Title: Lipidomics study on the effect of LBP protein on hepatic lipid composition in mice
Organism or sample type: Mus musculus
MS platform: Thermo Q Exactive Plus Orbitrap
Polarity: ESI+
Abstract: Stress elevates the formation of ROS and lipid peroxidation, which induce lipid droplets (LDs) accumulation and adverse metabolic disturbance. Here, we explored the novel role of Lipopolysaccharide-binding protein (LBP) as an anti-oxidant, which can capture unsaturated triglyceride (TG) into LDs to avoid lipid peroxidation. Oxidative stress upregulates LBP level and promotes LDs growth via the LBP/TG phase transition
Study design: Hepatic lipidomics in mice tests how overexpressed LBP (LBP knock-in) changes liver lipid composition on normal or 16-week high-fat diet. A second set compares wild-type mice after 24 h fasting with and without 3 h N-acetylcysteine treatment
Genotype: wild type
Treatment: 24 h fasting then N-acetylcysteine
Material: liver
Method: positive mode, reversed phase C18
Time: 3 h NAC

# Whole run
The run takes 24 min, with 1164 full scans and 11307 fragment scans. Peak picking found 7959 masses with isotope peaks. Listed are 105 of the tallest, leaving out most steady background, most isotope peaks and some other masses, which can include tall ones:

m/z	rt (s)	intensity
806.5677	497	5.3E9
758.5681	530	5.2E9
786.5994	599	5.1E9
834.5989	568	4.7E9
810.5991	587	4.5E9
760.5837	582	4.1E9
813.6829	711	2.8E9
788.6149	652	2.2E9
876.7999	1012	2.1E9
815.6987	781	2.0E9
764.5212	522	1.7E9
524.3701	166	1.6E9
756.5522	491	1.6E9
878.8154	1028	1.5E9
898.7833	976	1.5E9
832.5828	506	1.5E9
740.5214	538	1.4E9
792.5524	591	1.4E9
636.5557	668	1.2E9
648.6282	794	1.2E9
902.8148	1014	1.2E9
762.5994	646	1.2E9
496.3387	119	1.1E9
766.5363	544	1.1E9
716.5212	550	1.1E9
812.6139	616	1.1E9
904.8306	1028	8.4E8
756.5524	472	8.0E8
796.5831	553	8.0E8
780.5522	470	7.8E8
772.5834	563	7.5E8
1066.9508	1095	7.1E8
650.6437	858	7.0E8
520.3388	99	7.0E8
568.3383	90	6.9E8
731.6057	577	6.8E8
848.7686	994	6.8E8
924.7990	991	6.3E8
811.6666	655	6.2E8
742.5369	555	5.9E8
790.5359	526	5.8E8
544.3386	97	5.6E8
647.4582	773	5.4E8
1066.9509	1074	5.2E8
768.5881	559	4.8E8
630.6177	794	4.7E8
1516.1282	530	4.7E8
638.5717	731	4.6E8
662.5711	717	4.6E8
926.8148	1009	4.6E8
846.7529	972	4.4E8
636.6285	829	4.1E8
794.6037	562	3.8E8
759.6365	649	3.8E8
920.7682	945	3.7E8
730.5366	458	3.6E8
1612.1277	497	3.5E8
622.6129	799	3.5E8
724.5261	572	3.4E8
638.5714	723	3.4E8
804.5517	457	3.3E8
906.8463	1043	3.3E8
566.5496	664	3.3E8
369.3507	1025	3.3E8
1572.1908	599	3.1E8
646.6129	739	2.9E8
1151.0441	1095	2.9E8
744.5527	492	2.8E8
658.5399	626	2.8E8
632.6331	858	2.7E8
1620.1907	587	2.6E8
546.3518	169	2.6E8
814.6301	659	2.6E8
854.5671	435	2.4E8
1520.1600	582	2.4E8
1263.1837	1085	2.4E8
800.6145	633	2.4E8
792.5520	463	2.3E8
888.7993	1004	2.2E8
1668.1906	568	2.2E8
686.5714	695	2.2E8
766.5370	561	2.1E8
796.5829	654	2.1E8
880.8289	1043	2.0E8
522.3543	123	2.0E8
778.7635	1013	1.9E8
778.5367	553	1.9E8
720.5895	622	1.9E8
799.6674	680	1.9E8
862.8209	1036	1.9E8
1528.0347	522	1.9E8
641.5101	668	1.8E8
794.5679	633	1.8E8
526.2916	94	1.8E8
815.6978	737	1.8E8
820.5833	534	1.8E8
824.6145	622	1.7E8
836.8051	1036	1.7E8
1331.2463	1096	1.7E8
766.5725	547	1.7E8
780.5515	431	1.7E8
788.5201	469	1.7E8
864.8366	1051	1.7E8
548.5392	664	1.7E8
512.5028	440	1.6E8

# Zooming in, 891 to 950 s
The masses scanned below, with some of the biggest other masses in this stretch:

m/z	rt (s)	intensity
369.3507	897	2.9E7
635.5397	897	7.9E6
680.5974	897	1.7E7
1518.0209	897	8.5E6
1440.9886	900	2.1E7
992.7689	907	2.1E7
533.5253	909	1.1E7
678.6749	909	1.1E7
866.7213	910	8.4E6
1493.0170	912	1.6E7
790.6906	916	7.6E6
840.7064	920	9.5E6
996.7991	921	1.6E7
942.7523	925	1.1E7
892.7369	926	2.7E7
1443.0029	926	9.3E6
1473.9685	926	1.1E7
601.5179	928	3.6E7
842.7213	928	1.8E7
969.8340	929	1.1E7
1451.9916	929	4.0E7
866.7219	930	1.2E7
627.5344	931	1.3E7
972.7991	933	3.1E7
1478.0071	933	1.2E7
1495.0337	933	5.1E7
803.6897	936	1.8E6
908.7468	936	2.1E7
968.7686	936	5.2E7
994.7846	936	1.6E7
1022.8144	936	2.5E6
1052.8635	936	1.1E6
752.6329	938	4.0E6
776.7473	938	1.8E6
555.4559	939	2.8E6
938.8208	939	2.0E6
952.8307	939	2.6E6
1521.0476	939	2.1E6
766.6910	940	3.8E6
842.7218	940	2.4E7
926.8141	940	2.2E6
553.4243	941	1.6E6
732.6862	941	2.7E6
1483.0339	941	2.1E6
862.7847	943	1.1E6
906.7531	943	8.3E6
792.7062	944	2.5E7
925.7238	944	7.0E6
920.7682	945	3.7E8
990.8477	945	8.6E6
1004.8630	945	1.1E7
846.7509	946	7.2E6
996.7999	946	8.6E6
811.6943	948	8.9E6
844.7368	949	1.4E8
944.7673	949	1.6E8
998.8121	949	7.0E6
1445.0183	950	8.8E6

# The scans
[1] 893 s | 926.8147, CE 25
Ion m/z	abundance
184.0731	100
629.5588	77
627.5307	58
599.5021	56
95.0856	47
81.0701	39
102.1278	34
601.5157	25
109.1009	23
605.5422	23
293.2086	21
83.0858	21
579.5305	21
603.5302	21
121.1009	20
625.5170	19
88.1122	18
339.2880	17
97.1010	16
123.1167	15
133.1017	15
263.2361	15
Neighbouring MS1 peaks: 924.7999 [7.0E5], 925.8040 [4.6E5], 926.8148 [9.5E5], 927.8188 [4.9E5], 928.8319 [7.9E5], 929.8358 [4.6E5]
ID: Fragments with one fitting formula: 133.1017 C10H13+, 123.1167 C9H15+, 121.1009 C9H13+, 109.1009 C8H13+, 102.1278 C6H16N+, 97.1010 C7H13+, 95.0856 C7H11+, 88.1122 C5H14N+, 83.0858 C6H11+, 81.0701 C6H9+.

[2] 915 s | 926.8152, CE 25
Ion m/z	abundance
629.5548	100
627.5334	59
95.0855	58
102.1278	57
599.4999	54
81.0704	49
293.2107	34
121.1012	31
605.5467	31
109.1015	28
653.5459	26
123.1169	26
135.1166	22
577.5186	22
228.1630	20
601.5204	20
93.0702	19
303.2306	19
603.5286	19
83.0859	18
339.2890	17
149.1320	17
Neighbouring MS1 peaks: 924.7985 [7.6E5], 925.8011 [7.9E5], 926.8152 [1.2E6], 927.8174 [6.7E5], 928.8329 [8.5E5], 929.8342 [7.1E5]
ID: Ion formula C57H109NNaO6+; adduct and structure open. Another ion of the same compound would help confirm this.
Peaks:
- 627.5334 C39H72NaO4+
- 605.5467 C37H74NaO4+
- 599.4999 C37H68NaO4+
- 303.2306 C18H32NaO2+
- 149.1320 C11H17+
- 135.1166 C10H15+
- 123.1169 C9H15+
- 121.1012 C9H13+
- 109.1015 C8H13+
- 102.1278 C6H16N+
- 95.0855 C7H11+
- 93.0702 C7H9+
- 83.0859 C6H11+
- 81.0704 C6H9+

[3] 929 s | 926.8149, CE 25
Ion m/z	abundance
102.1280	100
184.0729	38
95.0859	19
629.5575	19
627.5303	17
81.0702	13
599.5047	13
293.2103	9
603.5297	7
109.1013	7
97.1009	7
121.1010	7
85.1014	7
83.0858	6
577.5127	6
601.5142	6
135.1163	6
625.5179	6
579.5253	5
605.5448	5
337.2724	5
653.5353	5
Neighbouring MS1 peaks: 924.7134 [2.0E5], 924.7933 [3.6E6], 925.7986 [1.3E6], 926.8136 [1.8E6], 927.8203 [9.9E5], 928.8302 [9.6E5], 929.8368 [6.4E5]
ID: Fragments with one fitting formula: 121.1010 C9H13+, 109.1013 C8H13+, 102.1280 C6H16N+, 97.1009 C7H13+, 95.0859 C7H11+, 85.1014 C6H13+, 83.0858 C6H11+, 81.0702 C6H9+.

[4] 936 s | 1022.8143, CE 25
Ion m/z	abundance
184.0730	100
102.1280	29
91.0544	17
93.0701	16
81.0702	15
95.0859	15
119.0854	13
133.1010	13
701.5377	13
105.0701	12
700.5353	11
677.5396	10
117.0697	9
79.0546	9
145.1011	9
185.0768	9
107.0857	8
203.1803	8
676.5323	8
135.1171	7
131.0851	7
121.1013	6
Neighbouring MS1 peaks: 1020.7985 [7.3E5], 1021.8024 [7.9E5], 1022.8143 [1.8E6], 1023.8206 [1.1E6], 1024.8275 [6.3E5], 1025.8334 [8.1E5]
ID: Fragments with one fitting formula: 145.1011 C11H13+, 135.1171 C10H15+, 133.1010 C10H13+, 131.0851 C10H11+, 121.1013 C9H13+, 119.0854 C9H11+, 117.0697 C9H9+, 107.0857 C8H11+, 105.0701 C8H9+, 102.1280 C6H16N+, 95.0859 C7H11+, 93.0701 C7H9+, 91.0544 C7H7+, 81.0702 C6H9+, 79.0546 C6H7+.

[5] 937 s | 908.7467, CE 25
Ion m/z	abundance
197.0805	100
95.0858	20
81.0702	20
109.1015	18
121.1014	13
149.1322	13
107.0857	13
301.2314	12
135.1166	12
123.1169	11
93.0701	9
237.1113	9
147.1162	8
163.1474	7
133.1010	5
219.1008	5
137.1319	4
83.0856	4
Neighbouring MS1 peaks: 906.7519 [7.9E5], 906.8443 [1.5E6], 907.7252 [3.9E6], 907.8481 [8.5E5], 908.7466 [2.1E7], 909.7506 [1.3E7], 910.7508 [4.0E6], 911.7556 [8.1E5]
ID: Fragments with one fitting formula: 149.1322 C11H17+, 135.1166 C10H15+, 123.1169 C9H15+, 121.1014 C9H13+, 109.1015 C8H13+, 107.0857 C8H11+, 95.0858 C7H11+, 93.0701 C7H9+, 81.0702 C6H9+.

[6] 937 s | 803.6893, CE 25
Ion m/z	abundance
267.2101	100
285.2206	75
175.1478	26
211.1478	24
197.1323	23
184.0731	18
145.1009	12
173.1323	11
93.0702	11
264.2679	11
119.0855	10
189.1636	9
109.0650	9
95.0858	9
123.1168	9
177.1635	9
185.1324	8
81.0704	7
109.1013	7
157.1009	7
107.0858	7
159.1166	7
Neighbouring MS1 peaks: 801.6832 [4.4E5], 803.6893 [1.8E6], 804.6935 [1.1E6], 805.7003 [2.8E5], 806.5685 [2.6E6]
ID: Fragments with one fitting formula: 173.1323 C13H17+, 159.1166 C12H15+, 157.1009 C12H13+, 145.1009 C11H13+, 123.1168 C9H15+, 119.0855 C9H11+, 109.1013 C8H13+, 109.0650 C7H9O+, 107.0858 C8H11+, 95.0858 C7H11+, 93.0702 C7H9+, 81.0704 C6H9+.

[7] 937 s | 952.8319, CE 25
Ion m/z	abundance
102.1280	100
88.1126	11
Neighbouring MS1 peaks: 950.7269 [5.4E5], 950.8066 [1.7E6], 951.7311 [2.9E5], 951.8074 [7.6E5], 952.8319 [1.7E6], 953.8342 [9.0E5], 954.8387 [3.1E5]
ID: Ion formula C61H110NO6+; adduct and structure open.

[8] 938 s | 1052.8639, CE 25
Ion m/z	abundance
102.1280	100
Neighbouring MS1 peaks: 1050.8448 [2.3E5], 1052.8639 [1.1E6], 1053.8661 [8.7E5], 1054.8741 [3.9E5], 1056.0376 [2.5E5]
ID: Ion formula probably C69H114NO6+. This scan alone may not settle the call.

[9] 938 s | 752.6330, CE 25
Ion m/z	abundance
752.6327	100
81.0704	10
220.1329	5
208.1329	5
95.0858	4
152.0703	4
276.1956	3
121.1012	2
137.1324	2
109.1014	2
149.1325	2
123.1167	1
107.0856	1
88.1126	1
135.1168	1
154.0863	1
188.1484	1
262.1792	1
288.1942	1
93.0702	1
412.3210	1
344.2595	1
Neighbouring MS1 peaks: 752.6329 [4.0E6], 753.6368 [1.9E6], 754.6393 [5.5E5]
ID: Ranked ion formulas (unconfirmed): C52H82NO2+, score 0.51. If C52H82NO2+: assigned product ions: 412.3210 C27H42NO2+, 344.2595 C22H34NO2+, 276.1956 C17H26NO2+, 220.1329 C13H18NO2+, 208.1329 C12H18NO2+, 154.0863 C8H12NO2+, 152.0703 C8H10NO2+, 149.1325 C11H17+, 137.1324 C10H17+, 135.1168 C10H15+, 123.1167 C9H15+, 121.1012 C9H13+, 109.1014 C8H13+, 107.0856 C8H11+, 95.0858 C7H11+, 93.0702 C7H9+, 81.0704 C6H9+.

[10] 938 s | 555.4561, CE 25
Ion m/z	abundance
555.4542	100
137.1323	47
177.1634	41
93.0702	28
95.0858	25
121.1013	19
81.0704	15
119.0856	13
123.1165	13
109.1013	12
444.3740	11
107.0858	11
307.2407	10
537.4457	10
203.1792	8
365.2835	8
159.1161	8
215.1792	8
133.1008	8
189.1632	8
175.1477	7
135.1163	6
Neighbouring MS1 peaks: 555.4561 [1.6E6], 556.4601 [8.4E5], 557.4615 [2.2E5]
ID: Ranked ion formulas (unconfirmed): C40H59O+, score 0.78. If C40H59O+: fragments: 537.4457 C40H57+, 365.2835 C26H37O+, 215.1792 C16H23+, 203.1792 C15H23+, 189.1632 C14H21+, 177.1634 C13H21+, 175.1477 C13H19+, 137.1323 C10H17+, 135.1163 C10H15+, 133.1008 C10H13+, 123.1165 C9H15+, 121.1013 C9H13+, 119.0856 C9H11+, 109.1013 C8H13+, 107.0858 C8H11+, 95.0858 C7H11+, 93.0702 C7H9+, 81.0704 C6H9+.

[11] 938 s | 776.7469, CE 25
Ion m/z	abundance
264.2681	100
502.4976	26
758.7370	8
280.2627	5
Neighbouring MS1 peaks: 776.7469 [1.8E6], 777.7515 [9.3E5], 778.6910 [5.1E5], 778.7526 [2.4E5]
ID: Ion C50H98NO4+, likely [M+H]+ of C50H97NO4; structure open.
Peaks:
- 758.7370 C50H96NO3+
- 502.4976 C34H64NO+
- 280.2627 C18H34NO+
- 264.2681 C18H34N+
Structure candidates for C50H97NO4 [M+H]+, most likely first:
- CCCCCCCCCCCCCC=CC(O)C(COC(=O)CCCCCCCCCCCCCCC)NC(=O)CCCCCCCCCCCCCCC, p=46%
- CCCCCCCCCCCCCC=CC(O)C(CO)N(C(=O)CCCCCCCCCCCCCCC)C(=O)CCCCCCCCCCCCCCC, p=4%
- something else, p=50%

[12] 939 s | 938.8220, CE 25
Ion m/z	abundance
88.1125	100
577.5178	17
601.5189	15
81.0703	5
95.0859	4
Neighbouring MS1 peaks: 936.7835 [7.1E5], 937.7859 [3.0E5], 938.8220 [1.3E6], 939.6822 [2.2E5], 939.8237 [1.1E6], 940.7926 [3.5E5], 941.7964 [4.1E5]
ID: Fragments with one fitting formula: 88.1125 C5H14N+, 81.0703 C6H9+.

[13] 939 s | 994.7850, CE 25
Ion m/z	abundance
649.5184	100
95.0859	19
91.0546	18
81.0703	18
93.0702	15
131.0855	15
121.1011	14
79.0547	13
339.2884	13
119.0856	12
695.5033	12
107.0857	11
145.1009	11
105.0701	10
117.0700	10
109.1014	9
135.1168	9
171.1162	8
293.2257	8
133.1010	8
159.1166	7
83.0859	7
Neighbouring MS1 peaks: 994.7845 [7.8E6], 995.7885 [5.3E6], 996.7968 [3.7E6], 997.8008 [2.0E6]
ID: Ion formula probably C65H104NO6+.
Peaks:
- 695.5033 C47H67O4+
- 649.5184 C43H69O4+
- 339.2884 C21H39O3+
- 293.2257 C22H29+
- 171.1162 C13H15+
- 159.1166 C12H15+
- 145.1009 C11H13+
- 135.1168 C10H15+
- 133.1010 C10H13+
- 131.0855 C10H11+
- 121.1011 C9H13+
- 119.0856 C9H11+
- 117.0700 C9H9+
- 109.1014 C8H13+
- 107.0857 C8H11+
- 105.0701 C8H9+
- 95.0859 C7H11+
- 93.0702 C7H9+
- 91.0546 C7H7+
- 83.0859 C6H11+
- 81.0703 C6H9+
- 79.0547 C6H7+

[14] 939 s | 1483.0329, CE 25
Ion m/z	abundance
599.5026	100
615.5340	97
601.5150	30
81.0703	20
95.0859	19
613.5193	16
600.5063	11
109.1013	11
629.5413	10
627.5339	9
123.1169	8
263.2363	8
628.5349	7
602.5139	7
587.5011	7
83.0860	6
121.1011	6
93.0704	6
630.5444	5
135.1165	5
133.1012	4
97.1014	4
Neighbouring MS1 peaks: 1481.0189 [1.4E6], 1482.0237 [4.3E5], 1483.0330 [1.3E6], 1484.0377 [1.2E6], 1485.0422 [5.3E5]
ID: Fragments with one fitting formula: 135.1165 C10H15+, 123.1169 C9H15+, 121.1011 C9H13+, 109.1013 C8H13+, 95.0859 C7H11+, 93.0704 C7H9+, 83.0860 C6H11+, 81.0703 C6H9+.

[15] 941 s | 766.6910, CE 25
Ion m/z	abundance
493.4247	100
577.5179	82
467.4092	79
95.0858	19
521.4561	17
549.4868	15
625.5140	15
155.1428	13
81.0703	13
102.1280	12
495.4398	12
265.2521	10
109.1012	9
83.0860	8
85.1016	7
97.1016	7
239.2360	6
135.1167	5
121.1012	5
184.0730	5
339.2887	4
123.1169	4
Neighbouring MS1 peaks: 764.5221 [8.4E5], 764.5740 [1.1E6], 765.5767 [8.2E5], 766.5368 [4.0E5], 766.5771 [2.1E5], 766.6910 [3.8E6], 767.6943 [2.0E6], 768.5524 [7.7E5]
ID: Ion formula C47H92NO6+; adduct and structure open.
Peaks:
- 577.5179 C37H69O4+
- 549.4868 C35H65O4+
- 521.4561 C33H61O4+
- 495.4398 C31H59O4+
- 493.4247 C31H57O4+
- 467.4092 C29H55O4+
- 339.2887 C21H39O3+
- 265.2521 C18H33O+
- 155.1428 C10H19O+
- 135.1167 C10H15+
- 123.1169 C9H15+
- 121.1012 C9H13+
- 109.1012 C8H13+
- 97.1016 C7H13+
- 95.0858 C7H11+
- 85.1016 C6H13+
- 83.0860 C6H11+
- 81.0703 C6H9+

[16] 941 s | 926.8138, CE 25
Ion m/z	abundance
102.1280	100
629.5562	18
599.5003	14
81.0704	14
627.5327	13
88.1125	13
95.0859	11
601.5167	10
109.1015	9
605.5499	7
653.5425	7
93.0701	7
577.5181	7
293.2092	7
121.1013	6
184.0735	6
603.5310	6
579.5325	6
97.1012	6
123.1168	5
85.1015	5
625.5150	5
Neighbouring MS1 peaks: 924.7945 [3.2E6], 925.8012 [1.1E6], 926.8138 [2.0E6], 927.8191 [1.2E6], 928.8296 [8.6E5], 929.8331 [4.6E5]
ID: Ion formula C57H109NNaO6+; adduct and structure open. Another ion of the same compound would help confirm this.
Peaks:
- 627.5327 C39H72NaO4+
- 625.5150 C39H70NaO4+
- 603.5310 C37H72NaO4+
- 601.5167 C37H70NaO4+
- 599.5003 C37H68NaO4+
- 579.5325 C35H72NaO4+
- 293.2092 C16H30NaO3+
- 123.1168 C9H15+
- 121.1013 C9H13+
- 109.1015 C8H13+
- 102.1280 C6H16N+
- 97.1012 C7H13+
- 95.0859 C7H11+
- 93.0701 C7H9+
- 88.1125 C5H14N+
- 85.1015 C6H13+
- 81.0704 C6H9+

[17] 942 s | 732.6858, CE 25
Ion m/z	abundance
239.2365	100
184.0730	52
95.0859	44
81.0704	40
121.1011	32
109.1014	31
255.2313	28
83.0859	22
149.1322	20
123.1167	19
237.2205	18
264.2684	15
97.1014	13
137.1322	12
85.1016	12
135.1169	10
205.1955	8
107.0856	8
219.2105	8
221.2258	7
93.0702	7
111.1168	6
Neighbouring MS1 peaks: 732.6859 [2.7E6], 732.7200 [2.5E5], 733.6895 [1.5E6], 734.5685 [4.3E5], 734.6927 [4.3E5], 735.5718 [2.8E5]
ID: Fragments with one fitting formula: 149.1322 C11H17+, 137.1322 C10H17+, 135.1169 C10H15+, 123.1167 C9H15+, 121.1011 C9H13+, 111.1168 C8H15+, 109.1014 C8H13+, 107.0856 C8H11+, 97.1014 C7H13+, 95.0859 C7H11+, 93.0702 C7H9+, 85.1016 C6H13+, 83.0859 C6H11+, 81.0704 C6H9+.

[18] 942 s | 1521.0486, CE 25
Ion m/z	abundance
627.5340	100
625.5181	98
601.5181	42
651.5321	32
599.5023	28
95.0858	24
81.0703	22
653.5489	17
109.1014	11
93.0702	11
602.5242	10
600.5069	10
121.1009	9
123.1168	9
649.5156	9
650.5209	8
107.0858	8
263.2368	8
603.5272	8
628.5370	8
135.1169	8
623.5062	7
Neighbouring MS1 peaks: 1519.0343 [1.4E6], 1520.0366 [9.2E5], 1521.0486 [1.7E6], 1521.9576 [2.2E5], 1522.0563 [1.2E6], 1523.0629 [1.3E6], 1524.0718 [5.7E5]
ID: Ion formula probably C85H152NO17P2+. Some main peaks are unassigned, so the spectrum may be mixed.

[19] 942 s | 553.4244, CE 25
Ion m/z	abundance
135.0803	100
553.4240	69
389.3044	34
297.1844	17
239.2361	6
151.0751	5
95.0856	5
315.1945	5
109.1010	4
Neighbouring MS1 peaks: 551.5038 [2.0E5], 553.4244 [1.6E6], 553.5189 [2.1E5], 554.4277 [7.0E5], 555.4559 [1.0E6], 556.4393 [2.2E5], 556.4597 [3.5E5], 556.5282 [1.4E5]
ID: Ion formula probably C36H57O4+.
Peaks:
- 553.4240 C36H57O4+ (precursor)
- 389.3044 C25H41O3+
- 297.1844 C20H25O2+
- 151.0751 C9H11O2+
- 135.0803 C9H11O+
- 109.1010 C8H13+
- 95.0856 C7H11+

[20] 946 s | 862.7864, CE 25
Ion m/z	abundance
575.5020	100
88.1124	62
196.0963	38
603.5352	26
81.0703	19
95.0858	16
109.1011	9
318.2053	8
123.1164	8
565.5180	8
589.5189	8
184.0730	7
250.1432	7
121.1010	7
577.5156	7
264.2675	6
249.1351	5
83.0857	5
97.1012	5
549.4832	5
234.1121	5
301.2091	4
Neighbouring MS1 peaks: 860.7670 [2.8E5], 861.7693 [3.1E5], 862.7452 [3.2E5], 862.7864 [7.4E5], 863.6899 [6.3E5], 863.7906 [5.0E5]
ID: Ion formula probably C54H104NO6+. Likely class: Glycerolipids.
Peaks:
- 603.5352 C39H71O4+
- 589.5189 C38H69O4+
- 575.5020 C37H67O4+
- 565.5180 C36H69O4+
- 250.1432 C14H20NO3+
- 234.1121 C13H16NO3+
- 196.0963 C10H14NO3+
- 123.1164 C9H15+
- 121.1010 C9H13+
- 109.1011 C8H13+
- 97.1012 C7H13+
- 95.0858 C7H11+
- 83.0857 C6H11+
- 81.0703 C6H9+

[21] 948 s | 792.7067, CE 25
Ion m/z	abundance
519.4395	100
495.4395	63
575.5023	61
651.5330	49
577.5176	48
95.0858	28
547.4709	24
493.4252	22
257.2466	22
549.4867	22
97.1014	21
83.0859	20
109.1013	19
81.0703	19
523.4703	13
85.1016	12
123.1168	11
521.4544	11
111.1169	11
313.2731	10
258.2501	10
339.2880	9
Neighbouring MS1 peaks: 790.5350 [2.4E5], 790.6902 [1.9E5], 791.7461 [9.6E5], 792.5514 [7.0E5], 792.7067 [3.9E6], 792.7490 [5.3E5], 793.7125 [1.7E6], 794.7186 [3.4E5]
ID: [M+NH4]+ of TG 46:2, C49H90O6 (rule-based lipid annotation).
Peaks:
- 577.5176 C37H69O4+
- 575.5023 C37H67O4+
- 549.4867 C35H65O4+
- 547.4709 C35H63O4+
- 519.4395 C33H59O4+
- 495.4395 C31H59O4+
- 493.4252 C31H57O4+
- 313.2731 C19H37O3+
- 123.1168 C9H15+
- 111.1169 C8H15+
- 109.1013 C8H13+
- 97.1014 C7H13+
- 95.0858 C7H11+
- 85.1016 C6H13+
- 83.0859 C6H11+
- 81.0703 C6H9+

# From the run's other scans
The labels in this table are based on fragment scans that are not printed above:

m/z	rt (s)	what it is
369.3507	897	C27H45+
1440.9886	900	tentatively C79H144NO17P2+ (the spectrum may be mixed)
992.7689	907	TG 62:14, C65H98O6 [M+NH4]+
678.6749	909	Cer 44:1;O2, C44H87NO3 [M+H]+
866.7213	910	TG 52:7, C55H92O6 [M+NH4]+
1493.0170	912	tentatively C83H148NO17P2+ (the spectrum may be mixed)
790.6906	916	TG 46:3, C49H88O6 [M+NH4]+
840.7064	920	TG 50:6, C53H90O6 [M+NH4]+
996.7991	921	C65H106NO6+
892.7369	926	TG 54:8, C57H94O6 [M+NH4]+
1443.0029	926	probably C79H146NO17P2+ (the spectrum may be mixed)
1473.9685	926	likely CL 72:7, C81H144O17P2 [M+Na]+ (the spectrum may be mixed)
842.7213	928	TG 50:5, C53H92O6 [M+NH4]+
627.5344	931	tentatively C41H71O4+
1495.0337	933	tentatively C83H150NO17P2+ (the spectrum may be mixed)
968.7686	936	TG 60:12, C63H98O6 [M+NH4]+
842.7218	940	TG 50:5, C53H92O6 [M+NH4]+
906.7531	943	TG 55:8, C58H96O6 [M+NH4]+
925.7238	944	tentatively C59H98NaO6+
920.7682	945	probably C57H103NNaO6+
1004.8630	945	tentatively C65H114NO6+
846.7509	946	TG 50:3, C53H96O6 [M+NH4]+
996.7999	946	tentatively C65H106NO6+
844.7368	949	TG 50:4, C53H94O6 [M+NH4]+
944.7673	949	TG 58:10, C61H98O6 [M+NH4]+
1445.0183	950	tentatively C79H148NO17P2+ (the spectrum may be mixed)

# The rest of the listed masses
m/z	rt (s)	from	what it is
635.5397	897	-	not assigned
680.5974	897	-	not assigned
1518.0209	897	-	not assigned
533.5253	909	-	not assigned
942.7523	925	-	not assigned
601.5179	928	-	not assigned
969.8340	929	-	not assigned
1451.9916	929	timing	probably [M+H]+ of the molecule that gives 1473.9685 (likely CL 72:7)
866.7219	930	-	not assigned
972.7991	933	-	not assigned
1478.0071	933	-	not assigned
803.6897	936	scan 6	not assigned
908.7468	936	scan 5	not assigned
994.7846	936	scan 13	tentatively C65H104NO6+
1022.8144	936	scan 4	not assigned
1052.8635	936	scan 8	tentatively C69H114NO6+
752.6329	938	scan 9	not assigned
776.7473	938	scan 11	probably C50H97NO4 [M+H]+
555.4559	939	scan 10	not assigned
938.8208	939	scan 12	not assigned
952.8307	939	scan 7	C61H110NO6+
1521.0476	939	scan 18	tentatively C85H152NO17P2+ (the spectrum may be mixed)
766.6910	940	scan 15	C47H92NO6+
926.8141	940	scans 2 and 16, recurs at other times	probably C57H109NNaO6+ (perhaps background, or a peak's tail)
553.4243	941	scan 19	tentatively C36H57O4+
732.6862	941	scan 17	not assigned
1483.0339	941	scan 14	not assigned
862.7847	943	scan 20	tentatively C54H104NO6+
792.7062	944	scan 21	TG 46:2, C49H90O6 [M+NH4]+
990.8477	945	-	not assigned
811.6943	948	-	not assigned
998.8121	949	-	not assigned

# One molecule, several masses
- At 926 s, 2 masses probably come from one molecule, likely CL 72:7 (C81H144O17P2): 1473.9685 [M+Na]+ and 1451.9916 [M+H]+.